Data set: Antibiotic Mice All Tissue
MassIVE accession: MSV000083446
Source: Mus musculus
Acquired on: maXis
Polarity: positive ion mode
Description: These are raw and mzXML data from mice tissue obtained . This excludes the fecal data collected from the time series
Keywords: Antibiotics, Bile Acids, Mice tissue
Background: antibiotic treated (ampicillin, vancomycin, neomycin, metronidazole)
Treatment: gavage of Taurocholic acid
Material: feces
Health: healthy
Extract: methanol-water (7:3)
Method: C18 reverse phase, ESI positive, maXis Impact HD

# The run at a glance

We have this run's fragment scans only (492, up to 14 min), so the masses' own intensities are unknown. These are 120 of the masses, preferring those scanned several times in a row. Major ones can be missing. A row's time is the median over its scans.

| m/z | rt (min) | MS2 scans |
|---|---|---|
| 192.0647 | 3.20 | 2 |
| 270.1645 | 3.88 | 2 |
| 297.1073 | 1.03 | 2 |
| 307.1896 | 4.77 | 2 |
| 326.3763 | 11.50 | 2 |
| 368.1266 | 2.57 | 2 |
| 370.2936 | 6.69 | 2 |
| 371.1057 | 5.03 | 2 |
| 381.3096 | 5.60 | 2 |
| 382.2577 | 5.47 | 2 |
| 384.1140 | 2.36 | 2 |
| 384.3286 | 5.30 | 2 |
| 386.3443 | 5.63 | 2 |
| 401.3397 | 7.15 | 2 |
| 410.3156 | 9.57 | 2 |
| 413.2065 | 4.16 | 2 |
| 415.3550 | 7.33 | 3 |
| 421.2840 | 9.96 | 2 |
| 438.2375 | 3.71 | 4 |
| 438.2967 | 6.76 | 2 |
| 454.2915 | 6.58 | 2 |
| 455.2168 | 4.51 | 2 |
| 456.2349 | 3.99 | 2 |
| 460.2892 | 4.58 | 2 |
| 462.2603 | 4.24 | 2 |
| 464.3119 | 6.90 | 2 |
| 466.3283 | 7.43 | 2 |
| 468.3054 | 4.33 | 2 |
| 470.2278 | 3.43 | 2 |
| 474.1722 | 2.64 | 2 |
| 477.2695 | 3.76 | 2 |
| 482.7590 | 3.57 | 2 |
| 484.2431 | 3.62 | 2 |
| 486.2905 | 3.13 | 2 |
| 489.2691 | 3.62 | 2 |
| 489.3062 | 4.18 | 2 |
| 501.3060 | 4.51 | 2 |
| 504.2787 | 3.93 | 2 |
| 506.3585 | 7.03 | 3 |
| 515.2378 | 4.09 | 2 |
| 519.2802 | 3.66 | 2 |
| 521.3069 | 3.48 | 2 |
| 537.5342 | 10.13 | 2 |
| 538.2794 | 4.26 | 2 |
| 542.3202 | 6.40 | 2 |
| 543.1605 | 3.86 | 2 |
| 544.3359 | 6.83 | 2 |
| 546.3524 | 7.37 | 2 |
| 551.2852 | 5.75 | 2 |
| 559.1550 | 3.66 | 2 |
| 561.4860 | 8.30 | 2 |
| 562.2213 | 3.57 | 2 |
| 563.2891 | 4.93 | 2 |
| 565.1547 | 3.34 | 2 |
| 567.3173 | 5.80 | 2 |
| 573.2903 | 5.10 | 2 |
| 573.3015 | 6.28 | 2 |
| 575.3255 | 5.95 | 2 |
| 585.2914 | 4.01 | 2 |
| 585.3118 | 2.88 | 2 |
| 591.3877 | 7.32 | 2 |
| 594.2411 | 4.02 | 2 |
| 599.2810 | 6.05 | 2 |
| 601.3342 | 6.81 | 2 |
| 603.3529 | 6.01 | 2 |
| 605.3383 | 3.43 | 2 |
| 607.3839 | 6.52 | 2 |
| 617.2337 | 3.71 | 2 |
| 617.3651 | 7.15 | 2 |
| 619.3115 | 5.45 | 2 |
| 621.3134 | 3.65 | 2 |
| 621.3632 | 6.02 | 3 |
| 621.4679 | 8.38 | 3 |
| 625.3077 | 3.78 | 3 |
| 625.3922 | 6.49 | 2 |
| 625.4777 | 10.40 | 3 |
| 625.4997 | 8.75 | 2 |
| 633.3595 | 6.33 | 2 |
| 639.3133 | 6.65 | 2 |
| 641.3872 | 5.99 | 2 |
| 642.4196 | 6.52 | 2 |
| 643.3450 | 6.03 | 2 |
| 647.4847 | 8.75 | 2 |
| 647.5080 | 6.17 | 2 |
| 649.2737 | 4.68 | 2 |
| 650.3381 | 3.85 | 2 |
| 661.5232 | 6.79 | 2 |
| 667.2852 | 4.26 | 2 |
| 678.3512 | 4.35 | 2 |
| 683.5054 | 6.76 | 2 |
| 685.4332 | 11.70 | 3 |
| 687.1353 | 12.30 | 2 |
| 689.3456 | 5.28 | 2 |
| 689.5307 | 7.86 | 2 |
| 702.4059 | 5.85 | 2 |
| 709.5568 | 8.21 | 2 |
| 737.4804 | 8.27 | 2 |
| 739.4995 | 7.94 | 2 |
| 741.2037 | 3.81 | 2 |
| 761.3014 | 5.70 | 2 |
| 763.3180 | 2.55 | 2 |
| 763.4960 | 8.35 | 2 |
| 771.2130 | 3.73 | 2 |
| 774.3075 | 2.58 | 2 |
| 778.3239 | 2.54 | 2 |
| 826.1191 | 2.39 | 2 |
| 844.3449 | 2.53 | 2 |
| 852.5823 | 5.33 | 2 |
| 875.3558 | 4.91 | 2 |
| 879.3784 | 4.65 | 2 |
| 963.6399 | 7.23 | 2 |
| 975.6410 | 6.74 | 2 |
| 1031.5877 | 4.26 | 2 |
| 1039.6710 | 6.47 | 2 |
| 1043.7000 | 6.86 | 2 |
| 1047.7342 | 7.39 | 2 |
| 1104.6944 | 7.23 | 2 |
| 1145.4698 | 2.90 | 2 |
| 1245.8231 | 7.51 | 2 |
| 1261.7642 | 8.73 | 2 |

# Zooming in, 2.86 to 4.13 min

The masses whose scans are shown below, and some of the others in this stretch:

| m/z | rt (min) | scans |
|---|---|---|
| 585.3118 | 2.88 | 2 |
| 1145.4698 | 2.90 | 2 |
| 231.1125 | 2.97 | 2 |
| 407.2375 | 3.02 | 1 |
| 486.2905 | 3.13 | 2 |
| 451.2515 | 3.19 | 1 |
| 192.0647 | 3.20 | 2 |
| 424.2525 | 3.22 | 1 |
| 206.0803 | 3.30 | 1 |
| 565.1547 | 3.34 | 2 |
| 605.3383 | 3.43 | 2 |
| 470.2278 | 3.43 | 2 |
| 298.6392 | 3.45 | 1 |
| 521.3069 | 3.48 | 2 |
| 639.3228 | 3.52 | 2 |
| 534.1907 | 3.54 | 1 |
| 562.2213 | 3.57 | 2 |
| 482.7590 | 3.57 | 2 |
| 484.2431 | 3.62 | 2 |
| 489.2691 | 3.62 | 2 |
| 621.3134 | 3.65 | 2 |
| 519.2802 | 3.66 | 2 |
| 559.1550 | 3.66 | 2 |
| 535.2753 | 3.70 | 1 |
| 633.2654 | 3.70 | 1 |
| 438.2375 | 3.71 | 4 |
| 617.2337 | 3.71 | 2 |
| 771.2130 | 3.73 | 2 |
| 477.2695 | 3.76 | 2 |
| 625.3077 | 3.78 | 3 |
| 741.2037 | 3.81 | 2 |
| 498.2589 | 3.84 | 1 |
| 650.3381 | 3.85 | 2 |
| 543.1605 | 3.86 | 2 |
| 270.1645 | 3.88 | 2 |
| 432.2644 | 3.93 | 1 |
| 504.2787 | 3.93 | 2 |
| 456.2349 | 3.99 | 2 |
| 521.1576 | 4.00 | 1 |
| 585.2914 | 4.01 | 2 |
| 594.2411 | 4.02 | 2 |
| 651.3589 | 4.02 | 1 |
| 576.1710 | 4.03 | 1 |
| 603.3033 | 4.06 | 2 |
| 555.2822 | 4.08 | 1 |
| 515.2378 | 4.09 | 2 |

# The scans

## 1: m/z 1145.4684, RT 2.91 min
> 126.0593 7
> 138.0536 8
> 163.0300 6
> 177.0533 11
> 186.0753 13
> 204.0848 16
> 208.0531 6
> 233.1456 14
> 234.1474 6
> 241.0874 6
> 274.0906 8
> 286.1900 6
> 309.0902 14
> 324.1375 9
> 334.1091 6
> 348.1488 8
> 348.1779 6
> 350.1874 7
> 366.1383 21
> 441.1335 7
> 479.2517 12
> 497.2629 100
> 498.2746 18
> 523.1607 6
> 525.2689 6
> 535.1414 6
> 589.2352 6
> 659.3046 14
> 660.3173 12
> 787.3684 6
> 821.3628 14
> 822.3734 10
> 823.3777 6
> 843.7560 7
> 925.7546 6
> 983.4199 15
Neutral losses: C6H10O5 to 983.4199, C12H20O10 to 821.3628. No formula scored well. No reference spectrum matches.

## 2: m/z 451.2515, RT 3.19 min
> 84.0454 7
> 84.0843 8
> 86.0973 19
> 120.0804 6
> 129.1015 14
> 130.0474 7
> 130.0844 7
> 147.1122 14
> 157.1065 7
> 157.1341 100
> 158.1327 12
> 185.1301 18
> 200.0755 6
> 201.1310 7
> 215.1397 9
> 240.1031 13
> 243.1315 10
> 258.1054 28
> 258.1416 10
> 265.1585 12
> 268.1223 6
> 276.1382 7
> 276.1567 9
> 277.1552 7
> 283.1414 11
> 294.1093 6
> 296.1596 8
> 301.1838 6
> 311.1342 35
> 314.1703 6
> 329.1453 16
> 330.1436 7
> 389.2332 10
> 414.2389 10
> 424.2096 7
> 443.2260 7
Ion formula probably C20H36N4NaO6+. Another ion of the same compound would help confirm this. Estimated probability 0.68.

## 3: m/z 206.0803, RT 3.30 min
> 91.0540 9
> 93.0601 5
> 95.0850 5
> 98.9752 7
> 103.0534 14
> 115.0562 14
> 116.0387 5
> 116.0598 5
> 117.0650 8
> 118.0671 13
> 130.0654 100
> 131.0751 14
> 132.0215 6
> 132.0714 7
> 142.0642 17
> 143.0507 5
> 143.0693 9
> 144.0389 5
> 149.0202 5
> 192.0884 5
Neutral losses: CH2O2 + H2O to 142.0642. Ion formula probably C11H12NO3+. The call may need more than this one scan. Estimated probability 0.63.

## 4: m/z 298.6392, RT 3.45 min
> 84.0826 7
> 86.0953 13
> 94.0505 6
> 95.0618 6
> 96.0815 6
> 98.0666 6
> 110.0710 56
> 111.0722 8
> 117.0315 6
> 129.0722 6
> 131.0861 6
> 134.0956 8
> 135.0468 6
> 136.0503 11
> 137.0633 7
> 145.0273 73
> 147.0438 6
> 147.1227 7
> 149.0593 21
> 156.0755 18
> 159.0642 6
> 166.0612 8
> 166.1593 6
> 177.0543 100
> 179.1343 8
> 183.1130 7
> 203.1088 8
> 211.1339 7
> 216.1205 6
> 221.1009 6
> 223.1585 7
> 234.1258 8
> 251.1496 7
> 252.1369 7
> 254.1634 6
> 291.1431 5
Fragments with one fitting formula: 96.0815 C6H10N+. No formula scored well. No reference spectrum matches.

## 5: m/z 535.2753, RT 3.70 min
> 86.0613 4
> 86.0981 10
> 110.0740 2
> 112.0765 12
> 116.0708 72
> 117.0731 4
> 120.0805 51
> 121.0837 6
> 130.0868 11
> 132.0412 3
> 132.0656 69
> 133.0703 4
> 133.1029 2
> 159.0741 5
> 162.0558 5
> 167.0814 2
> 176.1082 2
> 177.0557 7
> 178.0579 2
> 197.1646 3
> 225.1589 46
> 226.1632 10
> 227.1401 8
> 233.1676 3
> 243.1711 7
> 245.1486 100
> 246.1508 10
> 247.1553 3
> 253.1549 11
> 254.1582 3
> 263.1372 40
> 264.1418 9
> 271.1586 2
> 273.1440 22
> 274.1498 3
Composition C26H39N4O8+; not identified further. Estimated probability 0.94. Class: Polypeptides.

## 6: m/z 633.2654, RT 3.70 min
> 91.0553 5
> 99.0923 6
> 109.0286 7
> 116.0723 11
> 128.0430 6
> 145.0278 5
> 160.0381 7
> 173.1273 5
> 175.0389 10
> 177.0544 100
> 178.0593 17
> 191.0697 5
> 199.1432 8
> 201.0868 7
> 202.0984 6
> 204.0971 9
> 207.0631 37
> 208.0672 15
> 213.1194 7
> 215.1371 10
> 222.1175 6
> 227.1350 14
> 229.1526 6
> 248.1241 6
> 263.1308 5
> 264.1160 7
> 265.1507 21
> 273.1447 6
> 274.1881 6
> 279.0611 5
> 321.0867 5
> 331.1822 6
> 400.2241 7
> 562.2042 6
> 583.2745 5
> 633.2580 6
Fragments with one fitting formula: 109.0286 C6H5O2+, 99.0923 C5H11N2+. No formula scored well. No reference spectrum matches.

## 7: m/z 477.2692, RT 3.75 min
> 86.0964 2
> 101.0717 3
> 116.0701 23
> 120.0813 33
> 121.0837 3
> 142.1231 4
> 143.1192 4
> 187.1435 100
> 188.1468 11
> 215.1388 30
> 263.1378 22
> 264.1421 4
Likely formula C24H36N4O6 ([M+H]+, ion C24H37N4O6+). Estimated probability 0.98. Class: Polypeptides.
Possible structures for C24H36N4O6 [M+H]+ (probability): CCC(C)C(NC(=O)C(N)C(C)O)C(=O)NC(Cc1ccccc1)C(=O)N1CCCC1C(=O)O (in silico), p=13%; CC(C)CC(NC(=O)C(N)C(C)O)C(=O)NC(Cc1ccccc1)C(=O)N1CCCC1C(=O)O (in silico), p=8%; other, p=79%

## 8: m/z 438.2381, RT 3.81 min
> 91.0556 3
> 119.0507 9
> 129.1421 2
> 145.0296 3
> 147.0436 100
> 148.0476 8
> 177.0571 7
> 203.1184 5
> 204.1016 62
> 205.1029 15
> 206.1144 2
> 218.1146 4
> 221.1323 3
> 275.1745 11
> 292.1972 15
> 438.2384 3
[M+H]+ of C25H31N3O4, probably Dicoumaroyl Spermidine, O=C(C=Cc1ccc(O)cc1)NCCCCNCCCNC(=O)C=Cc1ccc(O)cc1. Estimated probability 0.76.
Possible structures for C25H31N3O4 [M+H]+ (probability): Dicoumaroyl Spermidine, O=C(C=Cc1ccc(O)cc1)NCCCCNCCCNC(=O)C=Cc1ccc(O)cc1, p=76%; O=C1CC(c2ccc(O)cc2)NCCCN(C(=O)C=Cc2ccc(O)cc2)CCCCN1, p=7%; other, p=17%

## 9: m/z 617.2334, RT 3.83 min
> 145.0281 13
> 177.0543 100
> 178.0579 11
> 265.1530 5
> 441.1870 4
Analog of Diferuloyl putrescine (COc1cc(C=CC(=O)NCCCCNC(=O)C=Cc2ccc(O)c(OC)c2)ccc1O); mass difference +176.0321, +C6H8O6. So [M+H]+ of C30H36N2O12. Treat the relationship as a lead only.

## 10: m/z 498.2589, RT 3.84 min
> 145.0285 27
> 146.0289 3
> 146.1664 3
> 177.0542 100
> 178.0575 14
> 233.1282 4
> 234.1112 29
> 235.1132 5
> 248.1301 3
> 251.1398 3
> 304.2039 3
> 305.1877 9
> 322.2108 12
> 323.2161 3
Likely formula C27H35N3O6 ([M+H]+, ion C27H36N3O6+). Estimated probability 0.97. Class: Cinnamic acids and derivatives.
Possible structures for C27H35N3O6 [M+H]+ (probability): COc1cc(C=CC(=O)NCCCCN(CCCN)C(=O)C=Cc2ccc(O)c(OC)c2)ccc1O, p=24%; Di-feruloyl-spermidine, COc1cc(C=CC(=O)NCCCCNCCCNC(=O)C=Cc2ccc(O)c(OC)c2)ccc1O, p=11%; COc1cc(C=CC(=O)NCCCN(CCCCN)C(=O)C=Cc2ccc(O)c(OC)c2)ccc1O, p=10%; other, p=55%

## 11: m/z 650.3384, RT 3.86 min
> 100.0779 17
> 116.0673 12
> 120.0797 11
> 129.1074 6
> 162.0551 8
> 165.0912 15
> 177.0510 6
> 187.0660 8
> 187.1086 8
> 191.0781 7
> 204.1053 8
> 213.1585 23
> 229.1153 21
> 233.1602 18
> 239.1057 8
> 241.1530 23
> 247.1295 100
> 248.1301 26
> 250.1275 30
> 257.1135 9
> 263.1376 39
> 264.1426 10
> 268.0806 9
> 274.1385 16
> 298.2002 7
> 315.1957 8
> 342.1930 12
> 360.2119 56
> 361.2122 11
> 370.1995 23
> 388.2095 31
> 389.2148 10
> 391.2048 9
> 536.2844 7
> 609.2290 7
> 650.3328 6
Likely formula C31H47N5O10 ([M+H]+, ion C31H48N5O10+). Estimated probability 0.76.

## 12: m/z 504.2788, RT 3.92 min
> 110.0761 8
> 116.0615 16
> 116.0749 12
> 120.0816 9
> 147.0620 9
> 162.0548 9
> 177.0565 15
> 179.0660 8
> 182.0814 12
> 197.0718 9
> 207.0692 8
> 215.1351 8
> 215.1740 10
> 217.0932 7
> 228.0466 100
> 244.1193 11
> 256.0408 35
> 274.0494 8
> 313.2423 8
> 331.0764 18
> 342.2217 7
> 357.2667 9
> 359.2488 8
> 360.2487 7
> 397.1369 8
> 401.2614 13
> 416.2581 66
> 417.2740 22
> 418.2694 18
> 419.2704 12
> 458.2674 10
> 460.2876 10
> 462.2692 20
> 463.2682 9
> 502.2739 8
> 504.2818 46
Neutral losses: C2H2O to 462.2692. No formula scored well. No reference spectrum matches.

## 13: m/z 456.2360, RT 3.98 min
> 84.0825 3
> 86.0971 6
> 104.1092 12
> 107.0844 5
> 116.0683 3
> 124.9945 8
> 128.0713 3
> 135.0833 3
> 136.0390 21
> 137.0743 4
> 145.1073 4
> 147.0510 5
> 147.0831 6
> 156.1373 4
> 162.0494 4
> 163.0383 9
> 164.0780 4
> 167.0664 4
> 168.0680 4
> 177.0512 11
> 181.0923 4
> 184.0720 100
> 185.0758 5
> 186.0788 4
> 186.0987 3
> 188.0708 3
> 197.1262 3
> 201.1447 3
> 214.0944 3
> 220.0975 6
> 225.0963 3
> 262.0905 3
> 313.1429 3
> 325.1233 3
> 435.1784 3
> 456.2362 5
Likely formula C19H38NO9P ([M+H]+, ion C19H39NO9P+). Estimated probability 0.71. Class: Glycerophospholipids. This scan alone may not settle the call.

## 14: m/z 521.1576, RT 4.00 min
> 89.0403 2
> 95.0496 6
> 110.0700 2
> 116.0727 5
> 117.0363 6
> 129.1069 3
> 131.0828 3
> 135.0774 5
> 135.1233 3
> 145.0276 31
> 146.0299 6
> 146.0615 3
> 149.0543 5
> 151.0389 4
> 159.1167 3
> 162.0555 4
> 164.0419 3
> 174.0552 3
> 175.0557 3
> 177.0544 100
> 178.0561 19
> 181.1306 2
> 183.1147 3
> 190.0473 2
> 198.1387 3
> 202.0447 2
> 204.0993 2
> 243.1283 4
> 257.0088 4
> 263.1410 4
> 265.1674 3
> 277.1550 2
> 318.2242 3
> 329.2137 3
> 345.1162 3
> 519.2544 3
Likely formula C24H28N2O9S ([M+H]+, ion C24H29N2O9S+). Estimated probability 0.93. Class: Cinnamic acids and derivatives.
Possible structures for C24H28N2O9S [M+H]+ (probability): COc1cc(C=CC(=O)NCCCCNC(=O)C=Cc2ccc(OS(=O)(=O)O)c(OC)c2)ccc1O (in silico), p=14%; other, p=86%

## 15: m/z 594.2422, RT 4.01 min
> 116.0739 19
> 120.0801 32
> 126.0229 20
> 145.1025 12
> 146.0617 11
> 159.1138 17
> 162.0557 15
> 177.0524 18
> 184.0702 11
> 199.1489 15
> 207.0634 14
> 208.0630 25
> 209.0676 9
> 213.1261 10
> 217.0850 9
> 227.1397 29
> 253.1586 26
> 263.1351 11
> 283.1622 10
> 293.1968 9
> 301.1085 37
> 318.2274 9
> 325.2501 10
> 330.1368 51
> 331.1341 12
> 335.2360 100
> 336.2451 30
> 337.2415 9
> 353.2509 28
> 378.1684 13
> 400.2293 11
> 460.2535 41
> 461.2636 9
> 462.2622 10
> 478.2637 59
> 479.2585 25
Ion formula probably C26H44NO10S2+. This scan alone may not settle the call. Estimated probability 0.81.

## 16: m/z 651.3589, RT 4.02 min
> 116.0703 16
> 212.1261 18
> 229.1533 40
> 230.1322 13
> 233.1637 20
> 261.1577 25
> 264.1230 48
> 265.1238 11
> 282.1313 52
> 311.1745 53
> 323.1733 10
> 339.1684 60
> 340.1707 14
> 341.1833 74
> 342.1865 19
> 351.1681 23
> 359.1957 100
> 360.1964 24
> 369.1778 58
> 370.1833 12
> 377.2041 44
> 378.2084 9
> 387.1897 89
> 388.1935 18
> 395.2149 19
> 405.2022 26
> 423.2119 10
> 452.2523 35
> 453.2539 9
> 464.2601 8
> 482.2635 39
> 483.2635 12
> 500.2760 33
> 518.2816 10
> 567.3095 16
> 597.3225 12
Likely formula C32H50N4O10 ([M+H]+, ion C32H51N4O10+). Estimated probability 0.94. Class: Carboxylic acids and derivatives.
Possible structures for C32H50N4O10 [M+H]+ (probability): CC(C)CC(NC(=O)C(Cc1ccccc1)NCC(=O)C(O)C(O)C(O)CO)C(=O)NC(CC(C)C)C(=O)N1CCCC1C(=O)O (in silico), p=18%; other, p=82%

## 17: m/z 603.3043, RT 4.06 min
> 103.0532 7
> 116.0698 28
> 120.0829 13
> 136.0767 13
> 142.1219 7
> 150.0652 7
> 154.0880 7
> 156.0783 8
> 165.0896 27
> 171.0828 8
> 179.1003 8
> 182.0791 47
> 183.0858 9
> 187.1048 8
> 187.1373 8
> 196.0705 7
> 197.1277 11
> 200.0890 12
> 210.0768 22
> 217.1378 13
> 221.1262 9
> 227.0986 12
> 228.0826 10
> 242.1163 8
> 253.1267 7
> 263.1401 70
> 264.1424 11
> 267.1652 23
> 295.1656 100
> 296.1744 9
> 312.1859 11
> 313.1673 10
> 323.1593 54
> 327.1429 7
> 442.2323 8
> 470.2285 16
Likely formula C30H42N4O9 ([M+H]+, ion C30H43N4O9+). This scan alone may not settle the call. Estimated probability 0.77.

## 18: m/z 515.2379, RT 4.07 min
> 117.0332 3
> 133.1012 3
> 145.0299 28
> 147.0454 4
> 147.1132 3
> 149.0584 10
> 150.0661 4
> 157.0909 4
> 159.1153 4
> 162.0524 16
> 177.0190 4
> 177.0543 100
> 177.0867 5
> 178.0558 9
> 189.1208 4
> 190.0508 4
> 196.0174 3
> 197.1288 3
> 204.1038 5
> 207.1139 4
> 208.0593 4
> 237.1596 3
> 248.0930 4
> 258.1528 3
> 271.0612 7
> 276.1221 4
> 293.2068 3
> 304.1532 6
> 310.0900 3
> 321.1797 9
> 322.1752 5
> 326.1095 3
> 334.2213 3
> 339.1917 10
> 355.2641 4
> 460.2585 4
Ion formula probably C27H35N2O8+. Estimated probability 0.52.

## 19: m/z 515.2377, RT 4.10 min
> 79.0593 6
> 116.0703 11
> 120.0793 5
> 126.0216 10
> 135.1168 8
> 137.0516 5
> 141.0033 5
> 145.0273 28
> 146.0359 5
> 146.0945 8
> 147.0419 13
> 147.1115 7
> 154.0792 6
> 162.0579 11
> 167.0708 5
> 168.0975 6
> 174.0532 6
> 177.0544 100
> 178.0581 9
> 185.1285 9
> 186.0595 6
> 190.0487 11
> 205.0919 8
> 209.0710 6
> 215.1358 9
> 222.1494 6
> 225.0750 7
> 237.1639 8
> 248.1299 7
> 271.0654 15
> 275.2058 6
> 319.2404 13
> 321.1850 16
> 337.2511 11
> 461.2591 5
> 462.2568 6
Fragments with one fitting formula: 167.0708 C9H11O3+, 135.1168 C10H15+, 116.0703 C5H10NO2+. No formula scored well. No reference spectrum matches.

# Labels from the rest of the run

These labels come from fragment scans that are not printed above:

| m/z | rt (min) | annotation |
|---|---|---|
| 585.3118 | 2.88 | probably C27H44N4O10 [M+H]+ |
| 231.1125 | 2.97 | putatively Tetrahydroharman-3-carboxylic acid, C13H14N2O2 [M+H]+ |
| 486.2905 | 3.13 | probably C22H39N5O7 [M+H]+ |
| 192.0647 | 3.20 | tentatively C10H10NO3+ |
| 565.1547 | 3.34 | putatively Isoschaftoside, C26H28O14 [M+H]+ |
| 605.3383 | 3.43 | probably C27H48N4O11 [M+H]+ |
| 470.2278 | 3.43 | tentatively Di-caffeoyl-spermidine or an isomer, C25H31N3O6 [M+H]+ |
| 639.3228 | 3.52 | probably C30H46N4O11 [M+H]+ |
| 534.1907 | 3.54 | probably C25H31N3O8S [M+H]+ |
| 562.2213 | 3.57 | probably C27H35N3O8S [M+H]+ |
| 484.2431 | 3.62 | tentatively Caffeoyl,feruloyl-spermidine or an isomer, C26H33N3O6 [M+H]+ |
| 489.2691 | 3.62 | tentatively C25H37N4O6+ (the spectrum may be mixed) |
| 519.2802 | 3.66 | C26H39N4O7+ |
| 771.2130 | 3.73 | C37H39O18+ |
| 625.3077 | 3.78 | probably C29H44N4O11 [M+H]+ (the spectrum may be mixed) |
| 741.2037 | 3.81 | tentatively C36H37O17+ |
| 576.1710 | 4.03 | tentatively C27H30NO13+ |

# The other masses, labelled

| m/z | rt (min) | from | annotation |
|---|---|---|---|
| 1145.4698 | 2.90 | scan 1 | unknown |
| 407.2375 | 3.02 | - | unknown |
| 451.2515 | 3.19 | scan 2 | tentatively C20H36N4NaO6+ |
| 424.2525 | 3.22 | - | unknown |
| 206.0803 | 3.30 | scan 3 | tentatively C11H12NO3+ |
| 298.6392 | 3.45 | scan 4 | unknown |
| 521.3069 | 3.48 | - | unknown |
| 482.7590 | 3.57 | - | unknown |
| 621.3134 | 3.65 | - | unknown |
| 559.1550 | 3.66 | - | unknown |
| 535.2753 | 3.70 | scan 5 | C26H39N4O8+ |
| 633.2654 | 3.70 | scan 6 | unknown |
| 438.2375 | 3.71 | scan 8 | likely Dicoumaroyl Spermidine, C25H31N3O4 [M+H]+ |
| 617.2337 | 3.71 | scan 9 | probably C30H36N2O12 [M+H]+ |
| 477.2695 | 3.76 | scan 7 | probably C24H36N4O6 [M+H]+ |
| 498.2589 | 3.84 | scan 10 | probably C27H35N3O6 [M+H]+ |
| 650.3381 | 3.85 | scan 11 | probably C31H47N5O10 [M+H]+ |
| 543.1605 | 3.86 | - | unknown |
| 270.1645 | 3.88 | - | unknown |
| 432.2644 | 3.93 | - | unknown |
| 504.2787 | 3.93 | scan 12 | unknown |
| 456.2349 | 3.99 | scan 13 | probably C19H38NO9P [M+H]+ |
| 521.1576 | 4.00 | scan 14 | probably C24H28N2O9S [M+H]+ |
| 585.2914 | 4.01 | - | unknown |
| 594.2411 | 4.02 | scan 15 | tentatively C26H44NO10S2+ |
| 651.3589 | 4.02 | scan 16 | probably C32H50N4O10 [M+H]+ |
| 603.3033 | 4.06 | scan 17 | probably C30H42N4O9 [M+H]+ |
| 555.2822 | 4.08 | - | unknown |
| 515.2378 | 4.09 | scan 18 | tentatively C27H35N2O8+ |